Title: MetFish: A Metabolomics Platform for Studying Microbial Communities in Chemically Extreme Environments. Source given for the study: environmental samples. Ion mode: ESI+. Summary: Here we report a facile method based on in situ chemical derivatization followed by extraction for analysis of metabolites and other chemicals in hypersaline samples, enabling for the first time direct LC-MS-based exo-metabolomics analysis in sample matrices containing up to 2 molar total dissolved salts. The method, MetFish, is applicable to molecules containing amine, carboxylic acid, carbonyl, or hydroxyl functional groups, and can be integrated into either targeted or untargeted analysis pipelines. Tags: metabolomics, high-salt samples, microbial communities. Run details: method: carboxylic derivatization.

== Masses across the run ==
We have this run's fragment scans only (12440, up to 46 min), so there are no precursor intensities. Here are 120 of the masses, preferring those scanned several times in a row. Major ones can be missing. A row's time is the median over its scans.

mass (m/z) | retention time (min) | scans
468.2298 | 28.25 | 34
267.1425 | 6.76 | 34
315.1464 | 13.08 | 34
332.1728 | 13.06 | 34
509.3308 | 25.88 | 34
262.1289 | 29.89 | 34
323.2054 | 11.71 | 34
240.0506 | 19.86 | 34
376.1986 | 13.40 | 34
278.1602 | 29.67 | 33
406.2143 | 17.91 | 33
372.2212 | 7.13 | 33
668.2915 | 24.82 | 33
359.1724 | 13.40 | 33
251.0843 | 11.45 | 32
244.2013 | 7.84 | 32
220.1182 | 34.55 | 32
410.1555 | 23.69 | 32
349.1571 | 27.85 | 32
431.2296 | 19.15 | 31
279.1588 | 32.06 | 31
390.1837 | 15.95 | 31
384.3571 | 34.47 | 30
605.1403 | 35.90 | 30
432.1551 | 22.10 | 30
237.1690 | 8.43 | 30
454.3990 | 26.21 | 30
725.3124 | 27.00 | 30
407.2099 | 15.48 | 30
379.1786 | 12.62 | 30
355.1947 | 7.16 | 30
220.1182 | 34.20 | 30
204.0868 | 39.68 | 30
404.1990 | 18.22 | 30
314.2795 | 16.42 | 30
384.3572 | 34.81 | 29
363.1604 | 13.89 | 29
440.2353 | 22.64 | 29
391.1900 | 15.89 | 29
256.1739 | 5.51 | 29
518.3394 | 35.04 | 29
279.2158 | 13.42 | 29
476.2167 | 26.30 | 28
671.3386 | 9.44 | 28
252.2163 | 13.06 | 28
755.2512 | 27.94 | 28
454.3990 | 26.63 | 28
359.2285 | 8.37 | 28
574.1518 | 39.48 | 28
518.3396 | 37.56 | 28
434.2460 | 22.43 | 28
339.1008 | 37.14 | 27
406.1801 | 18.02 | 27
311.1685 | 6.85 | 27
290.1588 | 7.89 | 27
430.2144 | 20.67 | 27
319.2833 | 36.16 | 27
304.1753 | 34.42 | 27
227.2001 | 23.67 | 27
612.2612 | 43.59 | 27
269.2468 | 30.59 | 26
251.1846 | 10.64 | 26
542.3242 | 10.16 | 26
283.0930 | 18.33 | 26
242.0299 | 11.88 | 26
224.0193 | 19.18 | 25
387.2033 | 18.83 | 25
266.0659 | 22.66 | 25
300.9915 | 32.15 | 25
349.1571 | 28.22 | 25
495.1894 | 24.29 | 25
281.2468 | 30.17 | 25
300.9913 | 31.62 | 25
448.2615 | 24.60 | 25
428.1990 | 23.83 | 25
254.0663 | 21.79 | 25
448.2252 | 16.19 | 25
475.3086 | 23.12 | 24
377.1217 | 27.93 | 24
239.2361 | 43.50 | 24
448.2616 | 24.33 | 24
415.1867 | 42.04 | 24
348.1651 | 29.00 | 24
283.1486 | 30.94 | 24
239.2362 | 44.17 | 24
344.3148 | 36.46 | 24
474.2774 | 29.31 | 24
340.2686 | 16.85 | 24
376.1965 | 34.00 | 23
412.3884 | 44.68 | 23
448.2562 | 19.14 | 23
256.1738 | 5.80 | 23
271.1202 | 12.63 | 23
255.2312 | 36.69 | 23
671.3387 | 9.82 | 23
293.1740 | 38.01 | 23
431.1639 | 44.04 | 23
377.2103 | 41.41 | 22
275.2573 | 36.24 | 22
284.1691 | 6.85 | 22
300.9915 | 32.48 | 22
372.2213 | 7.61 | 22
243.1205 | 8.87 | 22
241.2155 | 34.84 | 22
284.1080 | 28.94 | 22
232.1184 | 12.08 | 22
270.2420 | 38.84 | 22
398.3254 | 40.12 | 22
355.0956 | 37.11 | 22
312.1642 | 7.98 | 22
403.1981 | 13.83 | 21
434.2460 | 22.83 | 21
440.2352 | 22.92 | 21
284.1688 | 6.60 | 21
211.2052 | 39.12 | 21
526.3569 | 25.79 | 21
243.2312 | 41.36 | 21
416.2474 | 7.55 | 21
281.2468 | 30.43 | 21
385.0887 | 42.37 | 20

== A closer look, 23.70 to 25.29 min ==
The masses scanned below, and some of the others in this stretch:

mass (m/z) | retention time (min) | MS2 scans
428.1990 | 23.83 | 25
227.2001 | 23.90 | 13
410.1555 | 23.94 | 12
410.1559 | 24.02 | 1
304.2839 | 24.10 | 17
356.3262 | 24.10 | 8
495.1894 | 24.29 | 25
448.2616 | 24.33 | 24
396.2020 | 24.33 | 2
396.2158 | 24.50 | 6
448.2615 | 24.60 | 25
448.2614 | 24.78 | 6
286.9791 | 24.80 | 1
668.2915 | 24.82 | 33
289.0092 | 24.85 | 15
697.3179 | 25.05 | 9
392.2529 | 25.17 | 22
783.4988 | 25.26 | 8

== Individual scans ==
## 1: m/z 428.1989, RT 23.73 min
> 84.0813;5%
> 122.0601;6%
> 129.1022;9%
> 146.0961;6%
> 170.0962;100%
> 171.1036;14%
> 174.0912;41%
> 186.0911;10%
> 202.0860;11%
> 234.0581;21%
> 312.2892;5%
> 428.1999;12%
Tentative formulas, best first: C23H30N3O3S+ 0.60. Top candidate: [M+H]+ of C23H29N3O3S. If C23H30N3O3S+: fragments: 234.0581 C12H12NO2S+, 202.0860 C12H12NO2+, 186.0911 C12H12NO+, 174.0912 C11H12NO+, 170.0962 C12H12N+, 146.0961 C10H12N+, 129.1022 C6H13N2O+, 122.0601 C7H8NO+, 84.0813 C5H10N+. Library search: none.

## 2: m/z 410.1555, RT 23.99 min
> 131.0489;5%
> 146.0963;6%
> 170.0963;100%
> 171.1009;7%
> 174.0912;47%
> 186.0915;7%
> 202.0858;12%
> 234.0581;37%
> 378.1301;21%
C19H28N3O3S2+; most likely C19H27N3O3S2 as [M+H]+. No structure assigned. Estimated probability 0.76.
Fragment ions: 378.1301 C18H24N3O2S2+ (CH4O lost); 234.0581 C12H12NO2S+; 202.0858 C12H12NO2+; 186.0915 C12H12NO+; 174.0912 C11H12NO+; 170.0963 C12H12N+; 146.0963 C10H12N+; 131.0489 C9H7O+
Possible structures for C19H27N3O3S2 [M+H]+ (probability): CN(C)c1cccc2c(S(=O)(=O)NCCCCNC(=O)CCS)cccc12 18%; CN(C)c1cccc2c(S(=O)(=O)NCCCCCNC(=O)CS)cccc12 (in silico) 8%; not listed 74%

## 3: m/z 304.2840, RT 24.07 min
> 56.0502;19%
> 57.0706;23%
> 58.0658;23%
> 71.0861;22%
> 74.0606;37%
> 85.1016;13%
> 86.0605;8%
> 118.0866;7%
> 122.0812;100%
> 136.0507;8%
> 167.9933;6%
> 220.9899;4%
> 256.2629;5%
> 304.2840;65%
The ion is C17H38NO3+. Estimated probability 0.96.
Fragment ions: 304.2840 C17H38NO3+ (precursor); 256.2629 C16H34NO+ (CH4O2 lost); 122.0812 C4H12NO3+; 118.0866 C5H12NO2+; 86.0605 C4H8NO+; 85.1016 C6H13+; 74.0606 C3H8NO+; 71.0861 C5H11+; 58.0658 C3H8N+; 57.0706 C4H9+; 56.0502 C3H6N+

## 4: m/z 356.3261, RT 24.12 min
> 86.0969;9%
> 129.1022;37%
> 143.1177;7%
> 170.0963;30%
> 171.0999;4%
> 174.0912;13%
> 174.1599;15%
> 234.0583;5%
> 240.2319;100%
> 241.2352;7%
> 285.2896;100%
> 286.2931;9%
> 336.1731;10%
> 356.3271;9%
Low-mass fragments fit 174.1599 C8H20N3O+, 86.0969 C5H12N+. Tentative formulas, best first: C20H42N3O2+ 0.41. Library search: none.

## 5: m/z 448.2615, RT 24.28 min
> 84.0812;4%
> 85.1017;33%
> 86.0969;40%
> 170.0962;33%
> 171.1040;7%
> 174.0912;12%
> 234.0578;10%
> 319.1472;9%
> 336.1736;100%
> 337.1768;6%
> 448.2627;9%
C24H38N3O3S+; most likely C24H37N3O3S as [M+H]+. No structure assigned. Estimated probability 0.73.
Fragment ions: 448.2627 C24H38N3O3S+ (precursor); 336.1736 C17H26N3O2S+; 319.1472 C17H23N2O2S+; 234.0578 C12H12NO2S+; 174.0912 C11H12NO+; 170.0962 C12H12N+; 86.0969 C5H12N+; 85.1017 C6H13+; 84.0812 C5H10N+
Possible structures for C24H37N3O3S [M+H]+ (probability): CCC(C)C(C)C(=O)NCCCCCNS(=O)(=O)c1cccc2c(N(C)C)cccc12 (in silico) 10%; not listed 90%

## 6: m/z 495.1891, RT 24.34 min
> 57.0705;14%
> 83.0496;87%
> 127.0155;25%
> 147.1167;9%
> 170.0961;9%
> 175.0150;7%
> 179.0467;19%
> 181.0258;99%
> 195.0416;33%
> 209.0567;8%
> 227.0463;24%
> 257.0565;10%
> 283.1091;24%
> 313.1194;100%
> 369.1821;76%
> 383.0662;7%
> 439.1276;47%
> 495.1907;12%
Mass differences fit C4H8 to 439.1276. Low-mass fragments fit 170.0961 C12H12N+, 147.1167 C11H15+, 83.0496 C5H7O+, 57.0705 C4H9+. No formula scored well. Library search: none.

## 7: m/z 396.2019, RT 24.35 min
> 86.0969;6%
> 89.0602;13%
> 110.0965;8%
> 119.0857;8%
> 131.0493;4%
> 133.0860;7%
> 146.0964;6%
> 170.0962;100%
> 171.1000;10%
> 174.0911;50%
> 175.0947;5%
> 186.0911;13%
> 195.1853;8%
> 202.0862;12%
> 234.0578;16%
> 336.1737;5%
Low-mass fragments fit 170.0962 C12H12N+, 146.0964 C10H12N+, 133.0860 C6H13O3+, 119.0857 C9H11+, 110.0965 C7H12N+, 89.0602 C4H9O2+, 86.0969 C5H12N+. No formula scored well. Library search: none.

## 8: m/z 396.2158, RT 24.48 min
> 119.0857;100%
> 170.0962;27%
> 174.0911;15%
Tentative composition C24H30NO4+. Estimated probability 0.78.
Fragment ions: 174.0911 C11H12NO+; 170.0962 C12H12N+; 119.0857 C9H11+

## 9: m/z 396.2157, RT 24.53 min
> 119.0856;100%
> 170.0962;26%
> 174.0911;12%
Tentative composition C24H30NO4+. Estimated probability 0.78.
Fragment ions: 174.0911 C11H12NO+; 170.0962 C12H12N+; 119.0856 C9H11+

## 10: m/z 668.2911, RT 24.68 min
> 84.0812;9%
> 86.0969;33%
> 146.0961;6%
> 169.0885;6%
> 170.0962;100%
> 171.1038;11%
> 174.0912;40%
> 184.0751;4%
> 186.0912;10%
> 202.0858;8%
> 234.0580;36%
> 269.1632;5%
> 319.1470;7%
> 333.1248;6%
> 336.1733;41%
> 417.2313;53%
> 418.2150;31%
C34H46N5O5S2+; most likely C34H45N5O5S2 as [M+H]+. No structure assigned. Estimated probability 0.85.
Fragment ions: 234.0580 C12H12NO2S+; 202.0858 C12H12NO2+; 186.0912 C12H12NO+; 184.0751 C4H14N3O3S+; 174.0912 C11H12NO+; 171.1038 C12H13N+•; 170.0962 C12H12N+; 146.0961 C10H12N+; 86.0969 C5H12N+; 84.0812 C5H10N+
Possible structures for C34H45N5O5S2 [M+H]+ (probability): CN(C)c1cccc2c(S(=O)(=O)NCCCCCNC(=O)CCCCNS(=O)(=O)c3cccc4c(N(C)C)cccc34)cccc12 (in silico) 21%; not listed 79%

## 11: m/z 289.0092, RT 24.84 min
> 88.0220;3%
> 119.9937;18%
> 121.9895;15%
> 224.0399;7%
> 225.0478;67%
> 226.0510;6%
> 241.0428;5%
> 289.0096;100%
Tentative composition C13H9N2O2S2+. Estimated probability 0.57.
Fragment ions: 289.0096 C13H9N2O2S2+ (precursor); 241.0428 C13H9N2OS+ (OS lost); 225.0478 C13H9N2S+ (O2S lost); 224.0399 C13H8N2S+•

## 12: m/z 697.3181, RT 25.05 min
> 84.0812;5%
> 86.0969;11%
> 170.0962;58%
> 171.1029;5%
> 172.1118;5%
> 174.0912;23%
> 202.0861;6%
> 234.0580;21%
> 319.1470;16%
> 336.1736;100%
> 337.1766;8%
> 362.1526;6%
Low-mass fragments fit 170.0962 C12H12N+, 86.0969 C5H12N+, 84.0812 C5H10N+. No formula scored well. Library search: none.

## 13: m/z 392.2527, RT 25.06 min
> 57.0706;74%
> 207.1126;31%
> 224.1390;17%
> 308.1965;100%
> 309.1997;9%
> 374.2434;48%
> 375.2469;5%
C21H34N3O4+; most likely C21H33N3O4 as [M+H]+. No structure assigned. Estimated probability 0.75.
Fragment ions: 374.2434 C21H32N3O3+ (H2O lost); 308.1965 C16H26N3O3+ (C5H8O lost); 224.1390 C11H18N3O2+; 207.1126 C11H15N2O2+; 57.0706 C4H9+
Possible structures for C21H33N3O4 [M+H]+ (probability): CC(C)(C)C(=O)Nc1cc(NC(=O)C(C)(C)C)c(O)c(NC(=O)C(C)(C)C)c1 (in silico) 19%; not listed 81%

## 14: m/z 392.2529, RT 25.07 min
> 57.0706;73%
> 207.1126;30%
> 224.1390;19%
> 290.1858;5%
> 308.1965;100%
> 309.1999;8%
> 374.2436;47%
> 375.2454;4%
Tentative composition C21H34N3O4+. Estimated probability 0.75.
Fragment ions: 374.2436 C21H32N3O3+ (H2O lost); 308.1965 C16H26N3O3+ (C5H8O lost); 290.1858 C16H24N3O2+; 224.1390 C11H18N3O2+; 207.1126 C11H15N2O2+; 57.0706 C4H9+

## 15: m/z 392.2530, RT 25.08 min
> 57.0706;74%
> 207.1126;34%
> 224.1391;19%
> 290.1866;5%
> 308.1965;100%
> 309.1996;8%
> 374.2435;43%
Tentative composition C21H34N3O4+. Estimated probability 0.75.
Fragment ions: 374.2435 C21H32N3O3+ (H2O lost); 308.1965 C16H26N3O3+ (C5H8O lost); 290.1866 C16H24N3O2+; 224.1391 C11H18N3O2+; 207.1126 C11H15N2O2+; 57.0706 C4H9+

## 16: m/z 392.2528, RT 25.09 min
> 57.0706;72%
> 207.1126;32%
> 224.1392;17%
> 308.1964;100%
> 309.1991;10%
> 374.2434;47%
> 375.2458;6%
Tentative composition C21H34N3O4+. Estimated probability 0.75.
Fragment ions: 374.2434 C21H32N3O3+ (H2O lost); 308.1964 C16H26N3O3+ (C5H8O lost); 224.1392 C11H18N3O2+; 207.1126 C11H15N2O2+; 57.0706 C4H9+

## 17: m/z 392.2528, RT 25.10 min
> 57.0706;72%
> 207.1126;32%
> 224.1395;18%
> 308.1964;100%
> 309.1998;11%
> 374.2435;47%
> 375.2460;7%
Tentative composition C21H34N3O4+. Estimated probability 0.75.
Fragment ions: 374.2435 C21H32N3O3+ (H2O lost); 308.1964 C16H26N3O3+ (C5H8O lost); 224.1395 C11H18N3O2+; 207.1126 C11H15N2O2+; 57.0706 C4H9+

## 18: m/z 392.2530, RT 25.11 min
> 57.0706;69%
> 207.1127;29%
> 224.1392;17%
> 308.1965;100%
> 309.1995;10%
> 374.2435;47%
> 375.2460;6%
Tentative composition C21H34N3O4+. Estimated probability 0.75.
Fragment ions: 374.2435 C21H32N3O3+ (H2O lost); 308.1965 C16H26N3O3+ (C5H8O lost); 224.1392 C11H18N3O2+; 207.1127 C11H15N2O2+; 57.0706 C4H9+

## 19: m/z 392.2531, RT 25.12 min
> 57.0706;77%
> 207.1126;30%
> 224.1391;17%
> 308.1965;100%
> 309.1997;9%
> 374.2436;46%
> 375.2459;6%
Tentative composition C21H34N3O4+. Estimated probability 0.75.
Fragment ions: 374.2436 C21H32N3O3+ (H2O lost); 308.1965 C16H26N3O3+ (C5H8O lost); 224.1391 C11H18N3O2+; 207.1126 C11H15N2O2+; 57.0706 C4H9+

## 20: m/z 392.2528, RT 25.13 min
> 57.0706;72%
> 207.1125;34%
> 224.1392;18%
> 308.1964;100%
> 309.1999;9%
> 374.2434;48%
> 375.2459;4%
Tentative composition C21H34N3O4+. Estimated probability 0.75.
Fragment ions: 374.2434 C21H32N3O3+ (H2O lost); 308.1964 C16H26N3O3+ (C5H8O lost); 224.1392 C11H18N3O2+; 207.1125 C11H15N2O2+; 57.0706 C4H9+

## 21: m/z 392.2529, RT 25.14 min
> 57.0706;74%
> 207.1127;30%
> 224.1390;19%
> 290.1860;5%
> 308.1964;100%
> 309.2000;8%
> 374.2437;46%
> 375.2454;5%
Tentative composition C21H34N3O4+. Estimated probability 0.75.
Fragment ions: 374.2437 C21H32N3O3+ (H2O lost); 308.1964 C16H26N3O3+ (C5H8O lost); 290.1860 C16H24N3O2+; 224.1390 C11H18N3O2+; 207.1127 C11H15N2O2+; 57.0706 C4H9+

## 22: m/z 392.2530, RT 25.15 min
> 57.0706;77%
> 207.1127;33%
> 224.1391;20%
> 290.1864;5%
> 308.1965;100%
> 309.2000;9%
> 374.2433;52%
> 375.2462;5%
Tentative composition C21H34N3O4+. Estimated probability 0.75.
Fragment ions: 374.2433 C21H32N3O3+ (H2O lost); 308.1965 C16H26N3O3+ (C5H8O lost); 290.1864 C16H24N3O2+; 224.1391 C11H18N3O2+; 207.1127 C11H15N2O2+; 57.0706 C4H9+

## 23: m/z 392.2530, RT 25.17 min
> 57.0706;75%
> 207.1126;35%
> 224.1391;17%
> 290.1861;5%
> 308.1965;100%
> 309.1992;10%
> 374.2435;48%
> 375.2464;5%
Tentative composition C21H34N3O4+. Estimated probability 0.75.
Fragment ions: 374.2435 C21H32N3O3+ (H2O lost); 308.1965 C16H26N3O3+ (C5H8O lost); 290.1861 C16H24N3O2+; 224.1391 C11H18N3O2+; 207.1126 C11H15N2O2+; 57.0706 C4H9+

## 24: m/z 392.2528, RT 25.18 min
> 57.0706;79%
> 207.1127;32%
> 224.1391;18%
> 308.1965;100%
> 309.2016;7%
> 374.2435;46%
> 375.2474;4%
Tentative composition C21H34N3O4+. Estimated probability 0.75.
Fragment ions: 374.2435 C21H32N3O3+ (H2O lost); 308.1965 C16H26N3O3+ (C5H8O lost); 224.1391 C11H18N3O2+; 207.1127 C11H15N2O2+; 57.0706 C4H9+

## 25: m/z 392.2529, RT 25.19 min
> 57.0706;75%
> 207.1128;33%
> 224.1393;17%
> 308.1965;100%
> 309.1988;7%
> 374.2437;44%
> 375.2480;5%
Tentative composition C21H34N3O4+. Estimated probability 0.75.
Fragment ions: 374.2437 C21H32N3O3+ (H2O lost); 308.1965 C16H26N3O3+ (C5H8O lost); 224.1393 C11H18N3O2+; 207.1128 C11H15N2O2+; 57.0706 C4H9+

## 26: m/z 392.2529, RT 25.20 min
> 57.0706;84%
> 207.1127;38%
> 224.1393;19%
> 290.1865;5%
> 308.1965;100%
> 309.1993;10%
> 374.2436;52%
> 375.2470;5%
Tentative composition C21H34N3O4+. Estimated probability 0.75.
Fragment ions: 374.2436 C21H32N3O3+ (H2O lost); 308.1965 C16H26N3O3+ (C5H8O lost); 290.1865 C16H24N3O2+; 224.1393 C11H18N3O2+; 207.1127 C11H15N2O2+; 57.0706 C4H9+

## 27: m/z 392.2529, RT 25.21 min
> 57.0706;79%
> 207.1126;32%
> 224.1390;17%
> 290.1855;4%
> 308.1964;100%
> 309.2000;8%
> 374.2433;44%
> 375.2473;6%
Tentative composition C21H34N3O4+. Estimated probability 0.75.
Fragment ions: 374.2433 C21H32N3O3+ (H2O lost); 308.1964 C16H26N3O3+ (C5H8O lost); 224.1390 C11H18N3O2+; 207.1126 C11H15N2O2+; 57.0706 C4H9+

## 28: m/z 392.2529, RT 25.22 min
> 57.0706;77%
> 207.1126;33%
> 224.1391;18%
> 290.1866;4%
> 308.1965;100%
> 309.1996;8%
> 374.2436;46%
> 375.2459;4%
Tentative composition C21H34N3O4+. Estimated probability 0.75.
Fragment ions: 374.2436 C21H32N3O3+ (H2O lost); 308.1965 C16H26N3O3+ (C5H8O lost); 290.1866 C16H24N3O2+; 224.1391 C11H18N3O2+; 207.1126 C11H15N2O2+; 57.0706 C4H9+

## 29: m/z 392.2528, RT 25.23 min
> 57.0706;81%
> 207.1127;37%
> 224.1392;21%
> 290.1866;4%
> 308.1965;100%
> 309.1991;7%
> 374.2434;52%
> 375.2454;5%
Tentative composition C21H34N3O4+. Estimated probability 0.75.
Fragment ions: 374.2434 C21H32N3O3+ (H2O lost); 308.1965 C16H26N3O3+ (C5H8O lost); 290.1866 C16H24N3O2+; 224.1392 C11H18N3O2+; 207.1127 C11H15N2O2+; 57.0706 C4H9+

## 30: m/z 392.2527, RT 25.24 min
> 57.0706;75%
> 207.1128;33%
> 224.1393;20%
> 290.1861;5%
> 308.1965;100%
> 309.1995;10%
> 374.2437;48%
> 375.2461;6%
Tentative composition C21H34N3O4+. Estimated probability 0.75.
Fragment ions: 374.2437 C21H32N3O3+ (H2O lost); 308.1965 C16H26N3O3+ (C5H8O lost); 290.1861 C16H24N3O2+; 224.1393 C11H18N3O2+; 207.1128 C11H15N2O2+; 57.0706 C4H9+

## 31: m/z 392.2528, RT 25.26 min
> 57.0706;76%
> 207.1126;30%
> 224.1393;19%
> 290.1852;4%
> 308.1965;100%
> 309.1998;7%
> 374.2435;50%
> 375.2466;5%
Tentative composition C21H34N3O4+. Estimated probability 0.75.
Fragment ions: 374.2435 C21H32N3O3+ (H2O lost); 308.1965 C16H26N3O3+ (C5H8O lost); 224.1393 C11H18N3O2+; 207.1126 C11H15N2O2+; 57.0706 C4H9+

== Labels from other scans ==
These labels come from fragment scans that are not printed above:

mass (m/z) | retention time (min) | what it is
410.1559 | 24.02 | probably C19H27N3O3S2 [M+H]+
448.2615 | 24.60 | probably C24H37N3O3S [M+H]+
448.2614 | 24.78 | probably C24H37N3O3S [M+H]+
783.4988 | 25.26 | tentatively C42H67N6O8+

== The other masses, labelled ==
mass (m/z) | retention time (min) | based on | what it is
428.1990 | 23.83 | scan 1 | unknown
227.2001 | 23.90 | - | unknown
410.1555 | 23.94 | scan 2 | probably C19H27N3O3S2 [M+H]+
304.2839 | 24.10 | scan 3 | C17H38NO3+
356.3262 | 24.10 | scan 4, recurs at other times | unknown (perhaps background, or a peak's tail)
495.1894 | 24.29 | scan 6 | unknown
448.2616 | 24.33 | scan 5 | probably C24H37N3O3S [M+H]+
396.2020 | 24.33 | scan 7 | unknown
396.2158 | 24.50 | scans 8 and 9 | tentatively C24H30NO4+
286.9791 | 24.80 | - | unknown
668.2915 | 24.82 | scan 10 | probably C34H45N5O5S2 [M+H]+
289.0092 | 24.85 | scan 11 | tentatively C13H9N2O2S2+
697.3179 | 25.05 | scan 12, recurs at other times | unknown (perhaps background, or a peak's tail)
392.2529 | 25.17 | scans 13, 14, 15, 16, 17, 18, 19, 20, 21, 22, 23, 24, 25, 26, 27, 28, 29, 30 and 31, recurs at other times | probably C21H33N3O4 [M+H]+ (perhaps background, or a peak's tail)